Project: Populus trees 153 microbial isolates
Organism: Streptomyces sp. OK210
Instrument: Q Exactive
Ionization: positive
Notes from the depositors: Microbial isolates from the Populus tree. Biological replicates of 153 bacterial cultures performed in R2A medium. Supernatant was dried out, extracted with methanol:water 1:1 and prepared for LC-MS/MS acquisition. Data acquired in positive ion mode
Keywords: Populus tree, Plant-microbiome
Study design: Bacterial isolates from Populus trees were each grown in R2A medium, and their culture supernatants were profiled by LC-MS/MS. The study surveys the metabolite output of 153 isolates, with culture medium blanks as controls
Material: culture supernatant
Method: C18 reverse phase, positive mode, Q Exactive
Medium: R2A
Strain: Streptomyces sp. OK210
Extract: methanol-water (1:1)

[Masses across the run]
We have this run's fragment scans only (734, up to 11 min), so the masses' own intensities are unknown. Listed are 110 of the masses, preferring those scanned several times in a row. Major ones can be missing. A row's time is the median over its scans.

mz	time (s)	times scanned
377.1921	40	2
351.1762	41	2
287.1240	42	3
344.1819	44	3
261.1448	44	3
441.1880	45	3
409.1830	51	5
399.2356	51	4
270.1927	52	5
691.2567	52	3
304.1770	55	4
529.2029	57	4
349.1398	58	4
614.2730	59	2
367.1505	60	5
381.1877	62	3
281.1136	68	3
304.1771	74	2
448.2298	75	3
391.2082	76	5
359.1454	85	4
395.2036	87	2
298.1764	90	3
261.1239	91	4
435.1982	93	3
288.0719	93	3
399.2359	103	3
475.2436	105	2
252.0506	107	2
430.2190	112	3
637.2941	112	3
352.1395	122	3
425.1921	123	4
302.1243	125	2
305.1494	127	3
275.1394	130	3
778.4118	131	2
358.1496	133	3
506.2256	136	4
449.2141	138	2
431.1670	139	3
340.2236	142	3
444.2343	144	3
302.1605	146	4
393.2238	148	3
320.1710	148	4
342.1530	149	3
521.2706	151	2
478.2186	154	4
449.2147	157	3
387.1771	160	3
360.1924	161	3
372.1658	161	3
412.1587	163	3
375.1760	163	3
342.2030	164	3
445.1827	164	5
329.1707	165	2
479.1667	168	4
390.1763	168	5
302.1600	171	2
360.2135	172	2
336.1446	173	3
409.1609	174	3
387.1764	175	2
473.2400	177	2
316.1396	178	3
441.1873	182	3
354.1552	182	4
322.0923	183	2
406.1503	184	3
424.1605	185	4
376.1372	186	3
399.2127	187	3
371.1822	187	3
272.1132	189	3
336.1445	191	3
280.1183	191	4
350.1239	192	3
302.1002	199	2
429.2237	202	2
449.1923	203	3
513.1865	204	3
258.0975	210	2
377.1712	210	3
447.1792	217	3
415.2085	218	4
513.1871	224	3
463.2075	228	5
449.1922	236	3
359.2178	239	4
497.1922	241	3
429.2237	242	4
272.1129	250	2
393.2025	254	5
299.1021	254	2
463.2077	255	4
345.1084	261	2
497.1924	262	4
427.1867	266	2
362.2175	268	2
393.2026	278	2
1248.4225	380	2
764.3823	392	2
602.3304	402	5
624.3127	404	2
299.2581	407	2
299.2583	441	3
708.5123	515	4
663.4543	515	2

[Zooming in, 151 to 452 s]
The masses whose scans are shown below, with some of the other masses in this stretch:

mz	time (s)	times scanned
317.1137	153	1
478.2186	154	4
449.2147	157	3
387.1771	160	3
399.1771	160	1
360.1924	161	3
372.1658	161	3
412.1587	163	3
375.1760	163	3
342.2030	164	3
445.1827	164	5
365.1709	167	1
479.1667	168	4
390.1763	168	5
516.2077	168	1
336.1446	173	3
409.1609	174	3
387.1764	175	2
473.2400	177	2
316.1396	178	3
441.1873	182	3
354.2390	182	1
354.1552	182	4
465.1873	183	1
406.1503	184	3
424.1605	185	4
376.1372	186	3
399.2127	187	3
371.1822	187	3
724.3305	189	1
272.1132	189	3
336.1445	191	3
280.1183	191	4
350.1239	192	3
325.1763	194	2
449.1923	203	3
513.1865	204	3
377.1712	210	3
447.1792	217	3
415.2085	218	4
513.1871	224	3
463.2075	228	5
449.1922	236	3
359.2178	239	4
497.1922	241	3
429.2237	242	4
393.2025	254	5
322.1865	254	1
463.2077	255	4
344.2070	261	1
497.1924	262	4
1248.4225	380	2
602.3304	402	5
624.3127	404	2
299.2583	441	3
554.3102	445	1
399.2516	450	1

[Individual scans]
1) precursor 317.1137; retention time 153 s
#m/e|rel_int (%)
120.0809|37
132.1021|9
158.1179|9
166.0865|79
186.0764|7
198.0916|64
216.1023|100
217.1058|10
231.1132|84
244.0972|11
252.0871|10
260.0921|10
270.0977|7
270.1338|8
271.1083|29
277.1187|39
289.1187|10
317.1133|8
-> Mass differences fit CH2O2 to 271.1083, C3H2O3 to 231.1132. Tentative formulas, best first: C16H17N2O5+ 0.86. If right, neutral C16H16N2O5, [M+H]+. Assuming C16H17N2O5+: fragment formulas: 289.1187 C15H17N2O4+, 271.1083 C15H15N2O3+, 260.0921 C14H14NO4+, 252.0871 C12H14NO5+, 244.0972 C14H14NO3+, 231.1132 C13H15N2O2+, 216.1023 C13H14NO2+, 198.0916 C13H12NO+, 186.0764 C8H12NO4+, 166.0865 C9H12NO2+, 120.0809 C8H10N+.

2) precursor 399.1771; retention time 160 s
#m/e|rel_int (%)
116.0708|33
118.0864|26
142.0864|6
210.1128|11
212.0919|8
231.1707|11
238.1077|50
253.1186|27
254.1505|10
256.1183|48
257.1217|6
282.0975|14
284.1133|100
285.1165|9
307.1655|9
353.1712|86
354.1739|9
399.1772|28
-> Likely formula C18H26N2O8 ([M+H]+, ion C18H27N2O8+). (p = 0.90). Likely class: Carboxylic acids and derivatives.
Annotated peaks: m/z 399.1772 C18H27N2O8+ precursor; m/z 353.1712 C17H25N2O6+ loss of CH2O2; m/z 307.1655 C16H23N2O4+ loss of C2H4O4; m/z 284.1133 C13H18NO6+; m/z 282.0975 C13H16NO6+; m/z 256.1183 C12H18NO5+; m/z 254.1505 C14H22O4+•; m/z 253.1186 C12H17N2O4+; m/z 238.1077 C12H16NO4+; m/z 231.1707 C11H23N2O3+; m/z 212.0919 C10H14NO4+; m/z 210.1128 C11H16NO3+; m/z 142.0864 C7H12NO2+; m/z 118.0864 C5H12NO2+; m/z 116.0708 C5H10NO2+

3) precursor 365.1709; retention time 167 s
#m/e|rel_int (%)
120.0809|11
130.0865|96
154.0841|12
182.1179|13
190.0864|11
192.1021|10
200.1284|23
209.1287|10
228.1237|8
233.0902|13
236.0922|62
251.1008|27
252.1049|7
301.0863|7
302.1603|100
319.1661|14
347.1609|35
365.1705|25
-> Likely formula C18H24N2O6 ([M+H]+, ion C18H25N2O6+). (p = 0.73).
Annotated peaks: m/z 365.1705 C18H25N2O6+ precursor; m/z 347.1609 C18H23N2O5+ loss of H2O; m/z 319.1661 C17H23N2O4+ loss of CH2O2; m/z 236.0922 C12H14NO4+; m/z 228.1237 C11H18NO4+; m/z 209.1287 C11H17N2O2+; m/z 200.1284 C10H18NO3+; m/z 192.1021 C11H14NO2+; m/z 190.0864 C11H12NO2+; m/z 182.1179 C10H16NO2+; m/z 130.0865 C6H12NO2+; m/z 120.0809 C8H10N+

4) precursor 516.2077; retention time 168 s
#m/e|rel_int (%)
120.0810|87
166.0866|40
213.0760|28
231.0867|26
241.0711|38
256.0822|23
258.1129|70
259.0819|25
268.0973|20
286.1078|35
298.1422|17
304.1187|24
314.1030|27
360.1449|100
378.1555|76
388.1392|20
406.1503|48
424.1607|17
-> Likely formula C23H33NO12 ([M+H]+, ion C23H34NO12+). (p = 0.91). Likely class: Carboxylic acids and derivatives.
Annotated peaks: m/z 424.1607 C20H26NO9+ loss of C3H8O3; m/z 406.1503 C20H24NO8+; m/z 388.1392 C20H22NO7+; m/z 378.1555 C19H24NO7+; m/z 304.1187 C16H18NO5+; m/z 298.1422 C15H22O6+•; m/z 268.0973 C16H14NO3+; m/z 259.0819 C11H15O7+; m/z 258.1129 C15H16NO3+; m/z 256.0822 C11H14NO6+; m/z 241.0711 C11H13O6+; m/z 231.0867 C10H15O6+; m/z 213.0760 C10H13O5+; m/z 166.0866 C9H12NO2+; m/z 120.0810 C8H10N+

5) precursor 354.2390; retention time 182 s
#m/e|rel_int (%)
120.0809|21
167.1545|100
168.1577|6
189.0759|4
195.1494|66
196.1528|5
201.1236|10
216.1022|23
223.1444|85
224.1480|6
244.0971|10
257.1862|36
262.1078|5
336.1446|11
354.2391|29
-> Likely formula C18H31N3O4 ([M+H]+, ion C18H32N3O4+). (p = 0.85).
Annotated peaks: m/z 354.2391 C18H32N3O4+ precursor; m/z 257.1862 C13H25N2O3+ loss of C5H7NO; m/z 223.1444 C12H19N2O2+; m/z 201.1236 C9H17N2O3+; m/z 195.1494 C11H19N2O+; m/z 167.1545 C10H19N2+; m/z 120.0809 C8H10N+

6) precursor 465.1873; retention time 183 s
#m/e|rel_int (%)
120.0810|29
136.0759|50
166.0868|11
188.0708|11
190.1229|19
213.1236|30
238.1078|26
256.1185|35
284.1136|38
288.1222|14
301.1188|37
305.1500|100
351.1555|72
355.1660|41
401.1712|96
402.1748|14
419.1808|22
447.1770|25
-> Likely formula C22H28N2O9 ([M+H]+, ion C22H29N2O9+). (p = 0.88).
Annotated peaks: m/z 447.1770 C22H27N2O8+ loss of H2O; m/z 419.1808 C21H27N2O7+ loss of CH2O2; m/z 401.1712 C21H25N2O6+ loss of CH2O2 + H2O; m/z 355.1660 C20H23N2O4+; m/z 351.1555 C17H23N2O6+; m/z 305.1500 C16H21N2O4+; m/z 301.1188 C16H17N2O4+; m/z 288.1222 C16H18NO4+; m/z 284.1136 C13H18NO6+; m/z 256.1185 C12H18NO5+; m/z 238.1078 C12H16NO4+; m/z 213.1236 C10H17N2O3+; m/z 190.1229 C12H16NO+; m/z 188.0708 C11H10NO2+; m/z 166.0868 C9H12NO2+; m/z 136.0759 C8H10NO+; m/z 120.0810 C8H10N+

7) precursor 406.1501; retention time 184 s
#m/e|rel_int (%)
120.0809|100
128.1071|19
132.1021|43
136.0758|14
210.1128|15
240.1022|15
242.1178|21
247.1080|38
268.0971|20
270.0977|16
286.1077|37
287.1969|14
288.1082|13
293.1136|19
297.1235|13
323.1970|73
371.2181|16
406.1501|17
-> Best ion formula, uncertain: C20H24NO8+. (p = 0.75).
Annotated peaks: m/z 406.1501 C20H24NO8+ precursor; m/z 288.1082 C12H18NO7+; m/z 286.1077 C16H16NO4+; m/z 270.0977 C12H16NO6+; m/z 268.0971 C16H14NO3+; m/z 242.1178 C15H16NO2+; m/z 240.1022 C15H14NO2+; m/z 210.1128 C11H16NO3+; m/z 136.0758 C8H10NO+; m/z 132.1021 C6H14NO2+; m/z 128.1071 C7H14NO+; m/z 120.0809 C8H10N+

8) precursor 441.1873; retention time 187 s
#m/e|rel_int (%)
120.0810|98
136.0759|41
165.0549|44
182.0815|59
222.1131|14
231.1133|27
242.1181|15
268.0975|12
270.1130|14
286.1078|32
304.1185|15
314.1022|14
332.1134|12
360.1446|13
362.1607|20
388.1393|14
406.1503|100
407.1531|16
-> Best ion formula, uncertain: C20H29N2O9+. (p = 0.75).
Annotated peaks: m/z 406.1503 C20H24NO8+ loss of H2O + NH3; m/z 388.1393 C20H22NO7+ loss of 2 H2O + NH3; m/z 362.1607 C19H24NO6+ loss of CH5NO3; m/z 360.1446 C19H22NO6+; m/z 332.1134 C17H18NO6+; m/z 314.1022 C17H16NO5+; m/z 304.1185 C16H18NO5+; m/z 242.1181 C15H16NO2+; m/z 231.1133 C13H15N2O2+; m/z 222.1131 C12H16NO3+; m/z 182.0815 C9H12NO3+; m/z 165.0549 C9H9O3+; m/z 136.0759 C8H10NO+; m/z 120.0810 C8H10N+

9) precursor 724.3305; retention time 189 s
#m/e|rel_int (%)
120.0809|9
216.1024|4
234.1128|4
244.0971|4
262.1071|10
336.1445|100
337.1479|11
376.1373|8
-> Best ion formula, uncertain: C34H50N3O14+. This ion alone may not settle the call. (p = 0.59).
Annotated peaks: m/z 336.1445 C17H22NO6+; m/z 262.1071 C14H16NO4+; m/z 244.0971 C14H14NO3+; m/z 234.1128 C13H16NO3+; m/z 216.1024 C13H14NO2+; m/z 120.0809 C8H10N+

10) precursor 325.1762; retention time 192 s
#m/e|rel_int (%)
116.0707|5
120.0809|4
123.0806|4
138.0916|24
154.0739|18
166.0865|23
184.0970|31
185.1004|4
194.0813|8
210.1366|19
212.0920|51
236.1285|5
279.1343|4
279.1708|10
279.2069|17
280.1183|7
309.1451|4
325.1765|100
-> Best ion formula, uncertain: C16H25N2O5+. (p = 0.88).
Annotated peaks: m/z 325.1765 C16H25N2O5+ precursor; m/z 309.1451 C15H21N2O5+ loss of CH4; m/z 280.1183 C14H18NO5+ loss of C2H7N; m/z 279.1708 C15H23N2O3+ loss of CH2O2; m/z 279.1343 C14H19N2O4+ loss of C2H6O; m/z 236.1285 C13H18NO3+ loss of C3H7NO2; m/z 212.0920 C10H14NO4+; m/z 210.1366 C11H18N2O2+•; m/z 194.0813 C10H12NO3+; m/z 184.0970 C9H14NO3+; m/z 166.0865 C9H12NO2+; m/z 154.0739 C7H10N2O2+•; m/z 138.0916 C8H12NO+; m/z 123.0806 C8H11O+; m/z 120.0809 C8H10N+; m/z 116.0707 C5H10NO2+

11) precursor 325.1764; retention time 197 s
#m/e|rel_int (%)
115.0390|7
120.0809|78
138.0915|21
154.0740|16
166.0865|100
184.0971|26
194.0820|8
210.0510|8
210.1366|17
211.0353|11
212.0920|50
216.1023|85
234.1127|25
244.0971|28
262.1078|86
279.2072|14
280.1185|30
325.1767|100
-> Ion formula C16H25N2O5+; adduct and structure open. (p = 0.97).
Annotated peaks: m/z 325.1767 C16H25N2O5+ precursor; m/z 280.1185 C14H18NO5+ loss of C2H7N; m/z 262.1078 C14H16NO4+; m/z 244.0971 C14H14NO3+; m/z 234.1127 C13H16NO3+ loss of C3H9NO2; m/z 216.1023 C13H14NO2+; m/z 212.0920 C10H14NO4+; m/z 211.0353 C8H7N2O5+; m/z 210.1366 C11H18N2O2+•; m/z 194.0820 C10H12NO3+; m/z 184.0971 C9H14NO3+; m/z 166.0865 C9H12NO2+; m/z 154.0740 C7H10N2O2+•; m/z 138.0915 C8H12NO+; m/z 120.0809 C8H10N+; m/z 115.0390 C5H7O3+

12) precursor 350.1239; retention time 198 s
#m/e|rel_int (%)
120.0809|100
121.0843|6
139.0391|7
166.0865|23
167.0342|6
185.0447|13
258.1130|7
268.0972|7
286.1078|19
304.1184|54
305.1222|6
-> Likely formula C17H19NO7 ([M+H]+, ion C17H20NO7+). (p = 0.98). Likely class: Carboxylic acids and derivatives.
Annotated peaks: m/z 304.1184 C16H18NO5+ loss of CH2O2; m/z 286.1078 C16H16NO4+ loss of CH2O2 + H2O; m/z 268.0972 C16H14NO3+; m/z 258.1130 C15H16NO3+ loss of C2H4O4; m/z 185.0447 C8H9O5+; m/z 167.0342 C8H7O4+; m/z 166.0865 C9H12NO2+; m/z 139.0391 C7H7O3+; m/z 120.0809 C8H10N+

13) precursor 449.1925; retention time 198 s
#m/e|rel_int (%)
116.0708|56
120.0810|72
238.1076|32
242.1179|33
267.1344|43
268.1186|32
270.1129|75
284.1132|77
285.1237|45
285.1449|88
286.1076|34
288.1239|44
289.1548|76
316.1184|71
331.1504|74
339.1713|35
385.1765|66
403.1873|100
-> Likely formula C22H28N2O8 ([M+H]+, ion C22H29N2O8+). (p = 0.94).
Annotated peaks: m/z 403.1873 C21H27N2O6+ loss of CH2O2; m/z 385.1765 C21H25N2O5+ loss of CH2O2 + H2O; m/z 339.1713 C20H23N2O3+; m/z 331.1504 C14H23N2O7+; m/z 316.1184 C17H18NO5+; m/z 289.1548 C16H21N2O3+; m/z 288.1239 C16H18NO4+; m/z 286.1076 C16H16NO4+; m/z 285.1449 C13H21N2O5+; m/z 285.1237 C16H17N2O3+; m/z 284.1132 C13H18NO6+; m/z 270.1129 C16H16NO3+; m/z 268.1186 C13H18NO5+; m/z 267.1344 C13H19N2O4+; m/z 242.1179 C15H16NO2+; m/z 238.1076 C12H16NO4+; m/z 120.0810 C8H10N+; m/z 116.0708 C5H10NO2+

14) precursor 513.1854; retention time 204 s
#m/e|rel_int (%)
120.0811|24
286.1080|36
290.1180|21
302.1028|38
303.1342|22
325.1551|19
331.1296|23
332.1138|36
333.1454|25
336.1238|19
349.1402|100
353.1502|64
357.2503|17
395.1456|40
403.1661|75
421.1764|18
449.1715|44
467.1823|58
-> Likely formula C26H28N2O9 ([M+H]+, ion C26H29N2O9+). (p = 0.85). Likely class: Carboxylic acids and derivatives.
Annotated peaks: m/z 467.1823 C25H27N2O7+ loss of CH2O2; m/z 449.1715 C25H25N2O6+ loss of CH2O2 + H2O; m/z 421.1764 C24H25N2O5+ loss of C2H4O4; m/z 403.1661 C24H23N2O4+; m/z 395.1456 C18H23N2O8+; m/z 353.1502 C20H21N2O4+; m/z 349.1402 C17H21N2O6+; m/z 336.1238 C20H18NO4+; m/z 333.1454 C17H21N2O5+; m/z 332.1138 C17H18NO6+; m/z 331.1296 C17H19N2O5+; m/z 325.1551 C19H21N2O3+; m/z 303.1342 C16H19N2O4+; m/z 302.1028 C16H16NO5+; m/z 290.1180 C19H16NO2+; m/z 286.1080 C16H16NO4+; m/z 120.0811 C8H10N+

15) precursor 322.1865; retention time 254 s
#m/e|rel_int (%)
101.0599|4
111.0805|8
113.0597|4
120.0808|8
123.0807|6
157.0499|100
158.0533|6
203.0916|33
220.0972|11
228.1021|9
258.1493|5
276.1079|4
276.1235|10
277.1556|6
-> Likely formula C14H24O7 ([M+NH4]+, ion C14H28NO7+). (p = 0.85).
Annotated peaks: m/z 220.0972 C12H14NO3+; m/z 203.0916 C9H15O5+; m/z 157.0499 C7H9O4+; m/z 123.0807 C8H11O+; m/z 113.0597 C6H9O2+; m/z 111.0805 C7H11O+; m/z 101.0599 C5H9O2+

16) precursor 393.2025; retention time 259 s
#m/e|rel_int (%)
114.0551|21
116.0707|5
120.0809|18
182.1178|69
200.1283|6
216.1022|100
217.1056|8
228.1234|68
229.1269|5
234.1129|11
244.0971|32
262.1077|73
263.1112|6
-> Likely formula C20H28N2O6 ([M+H]+, ion C20H29N2O6+). (p = 0.99). Likely class: Carboxylic acids and derivatives.
Annotated peaks: m/z 262.1077 C14H16NO4+; m/z 244.0971 C14H14NO3+; m/z 234.1129 C13H16NO3+; m/z 228.1234 C11H18NO4+; m/z 216.1022 C13H14NO2+; m/z 200.1283 C10H18NO3+; m/z 182.1178 C10H16NO2+; m/z 120.0809 C8H10N+; m/z 116.0707 C5H10NO2+; m/z 114.0551 C5H8NO2+

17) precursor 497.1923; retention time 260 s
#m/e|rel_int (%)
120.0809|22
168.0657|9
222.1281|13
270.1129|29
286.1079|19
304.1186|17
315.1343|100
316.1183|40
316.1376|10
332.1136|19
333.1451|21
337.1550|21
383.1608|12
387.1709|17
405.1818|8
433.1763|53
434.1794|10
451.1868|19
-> Ion formula C26H29N2O8+; adduct and structure open. (p = 0.91). Likely class: Carboxylic acids and derivatives.
Annotated peaks: m/z 451.1868 C25H27N2O6+ loss of CH2O2; m/z 433.1763 C25H25N2O5+ loss of CH2O2 + H2O; m/z 405.1818 C24H25N2O4+ loss of C2H4O4; m/z 387.1709 C24H23N2O3+; m/z 383.1608 C21H23N2O5+; m/z 337.1550 C20H21N2O3+; m/z 333.1451 C17H21N2O5+; m/z 332.1136 C17H18NO6+; m/z 316.1183 C17H18NO5+; m/z 315.1343 C17H19N2O4+; m/z 304.1186 C16H18NO5+; m/z 286.1079 C16H16NO4+; m/z 270.1129 C16H16NO3+; m/z 222.1281 C16H16N+; m/z 168.0657 C8H10NO3+; m/z 120.0809 C8H10N+

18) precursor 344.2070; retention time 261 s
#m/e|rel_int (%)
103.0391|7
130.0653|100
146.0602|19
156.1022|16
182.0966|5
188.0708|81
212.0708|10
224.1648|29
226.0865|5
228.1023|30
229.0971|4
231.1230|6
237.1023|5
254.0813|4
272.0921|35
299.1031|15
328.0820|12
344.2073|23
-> Ion formula C17H30NO6+; adduct and structure open. This scan alone may not settle the call. (p = 0.97).
Annotated peaks: m/z 344.2073 C17H30NO6+ precursor; m/z 231.1230 C11H19O5+; m/z 228.1023 C14H14NO2+; m/z 224.1648 C13H22NO2+; m/z 188.0708 C11H10NO2+; m/z 182.0966 C13H12N+; m/z 156.1022 C8H14NO2+; m/z 146.0602 C9H8NO+; m/z 130.0653 C9H8N+; m/z 103.0391 C4H7O3+

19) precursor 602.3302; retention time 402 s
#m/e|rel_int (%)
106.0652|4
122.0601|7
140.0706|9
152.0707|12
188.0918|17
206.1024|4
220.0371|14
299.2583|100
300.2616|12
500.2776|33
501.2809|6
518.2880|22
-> Low-mass fragments fit 152.0707 C8H10NO2+, 140.0706 C7H10NO2+, 122.0601 C7H8NO+. Tentative formulas, best first: C26H53NO12P+ 0.43; C31H49NNaO9+ 0.20.

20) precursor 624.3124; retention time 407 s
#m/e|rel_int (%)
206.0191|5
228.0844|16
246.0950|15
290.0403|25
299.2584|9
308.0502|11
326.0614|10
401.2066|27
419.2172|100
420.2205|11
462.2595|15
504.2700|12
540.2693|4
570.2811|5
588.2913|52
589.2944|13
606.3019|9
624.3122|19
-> Mass differences fit 2 H2O to 588.2913, C6H10O5 to 462.2595.

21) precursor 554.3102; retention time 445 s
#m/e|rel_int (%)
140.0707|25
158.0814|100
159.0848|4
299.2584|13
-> Low-mass fragments fit 158.0814 C7H12NO3+, 140.0707 C7H10NO2+.

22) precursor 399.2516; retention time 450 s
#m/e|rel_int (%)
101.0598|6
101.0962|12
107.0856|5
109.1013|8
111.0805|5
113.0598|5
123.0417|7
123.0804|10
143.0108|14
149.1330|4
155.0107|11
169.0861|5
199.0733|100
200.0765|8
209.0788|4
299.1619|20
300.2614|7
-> [M+H]+ of C18H39O7P, probably Tri(butoxyethyl)phosphate, CCCCOCCOP(=O)(OCCOCCCC)OCCOCCCC. (p = 0.89). Likely class: Organic phosphoric acids and derivatives.
Annotated peaks: m/z 299.1619 C12H28O6P+ (*OP(=O)(OCCOCCCC)OCCOCCCC); m/z 199.0733 C6H16O5P+; m/z 169.0861 C9H13O3+; m/z 155.0107 C3H8O5P+; m/z 149.1330 C11H17+; m/z 143.0108 C2H8O5P+; m/z 123.0804 C8H11O+; m/z 113.0598 C6H9O2+; m/z 111.0805 C7H11O+; m/z 109.1013 C8H13+; m/z 107.0856 C8H11+; m/z 101.0962 C6H13O+ (*CCOCCCC); m/z 101.0598 C5H9O2+
Chance of each structure for C18H39O7P [M+H]+: 0.89 Tri(butoxyethyl)phosphate, CCCCOCCOP(=O)(OCCOCCCC)OCCOCCCC; 0.11 not listed

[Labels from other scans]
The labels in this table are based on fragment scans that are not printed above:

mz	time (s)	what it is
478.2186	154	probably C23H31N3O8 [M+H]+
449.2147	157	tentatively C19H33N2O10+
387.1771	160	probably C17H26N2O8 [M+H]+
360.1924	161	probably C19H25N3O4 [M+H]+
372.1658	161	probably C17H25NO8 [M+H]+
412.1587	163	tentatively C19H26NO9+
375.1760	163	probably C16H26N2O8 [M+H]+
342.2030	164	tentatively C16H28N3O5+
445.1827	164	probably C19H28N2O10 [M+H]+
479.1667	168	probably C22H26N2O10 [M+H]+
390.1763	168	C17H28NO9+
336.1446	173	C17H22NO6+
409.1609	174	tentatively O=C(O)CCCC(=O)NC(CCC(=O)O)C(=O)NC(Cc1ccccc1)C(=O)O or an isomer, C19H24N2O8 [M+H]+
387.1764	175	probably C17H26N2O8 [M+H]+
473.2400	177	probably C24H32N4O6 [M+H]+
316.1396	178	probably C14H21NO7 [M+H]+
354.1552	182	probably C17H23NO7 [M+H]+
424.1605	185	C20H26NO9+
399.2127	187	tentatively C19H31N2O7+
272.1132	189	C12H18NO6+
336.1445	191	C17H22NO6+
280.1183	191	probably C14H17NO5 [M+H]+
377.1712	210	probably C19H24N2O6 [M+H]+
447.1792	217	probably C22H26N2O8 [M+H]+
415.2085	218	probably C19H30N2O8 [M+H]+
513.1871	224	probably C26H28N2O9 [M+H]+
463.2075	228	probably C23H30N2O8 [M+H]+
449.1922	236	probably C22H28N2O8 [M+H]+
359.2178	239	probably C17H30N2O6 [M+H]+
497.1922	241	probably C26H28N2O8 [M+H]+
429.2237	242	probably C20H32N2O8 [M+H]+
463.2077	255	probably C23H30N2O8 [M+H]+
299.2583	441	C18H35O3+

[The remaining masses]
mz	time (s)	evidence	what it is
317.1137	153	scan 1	unassigned
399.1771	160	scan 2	probably C18H26N2O8 [M+H]+
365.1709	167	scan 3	probably C18H24N2O6 [M+H]+
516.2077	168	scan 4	probably C23H33NO12 [M+H]+
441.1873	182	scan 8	tentatively C20H29N2O9+
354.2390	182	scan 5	probably C18H31N3O4 [M+H]+
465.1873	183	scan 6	probably C22H28N2O9 [M+H]+
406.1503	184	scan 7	tentatively C20H24NO8+
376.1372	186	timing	probably [M+Na]+ of the molecule that gives 354.1552 (C17H23NO7)
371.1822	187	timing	probably [M+NH4]+ of the molecule that gives 354.1552 (C17H23NO7)
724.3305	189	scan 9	tentatively C34H50N3O14+
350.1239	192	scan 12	probably C17H19NO7 [M+H]+
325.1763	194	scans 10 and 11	tentatively C16H25N2O5+
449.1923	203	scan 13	probably C22H28N2O8 [M+H]+
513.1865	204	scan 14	probably C26H28N2O9 [M+H]+
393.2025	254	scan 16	probably C20H28N2O6 [M+H]+
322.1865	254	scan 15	probably C14H24O7 [M+NH4]+
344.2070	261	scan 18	probably C17H30NO6+
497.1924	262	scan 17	C26H29N2O8+
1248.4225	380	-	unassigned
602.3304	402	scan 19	unassigned
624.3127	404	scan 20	unassigned
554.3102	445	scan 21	unassigned
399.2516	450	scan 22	likely Tri(butoxyethyl)phosphate, C18H39O7P [M+H]+, usually a lab contaminant

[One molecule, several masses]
- At 182 s, 3 masses probably come from one molecule, C17H23NO7: 354.1552 [M+H]+, 376.1372 [M+Na]+ and 371.1822 [M+NH4]+.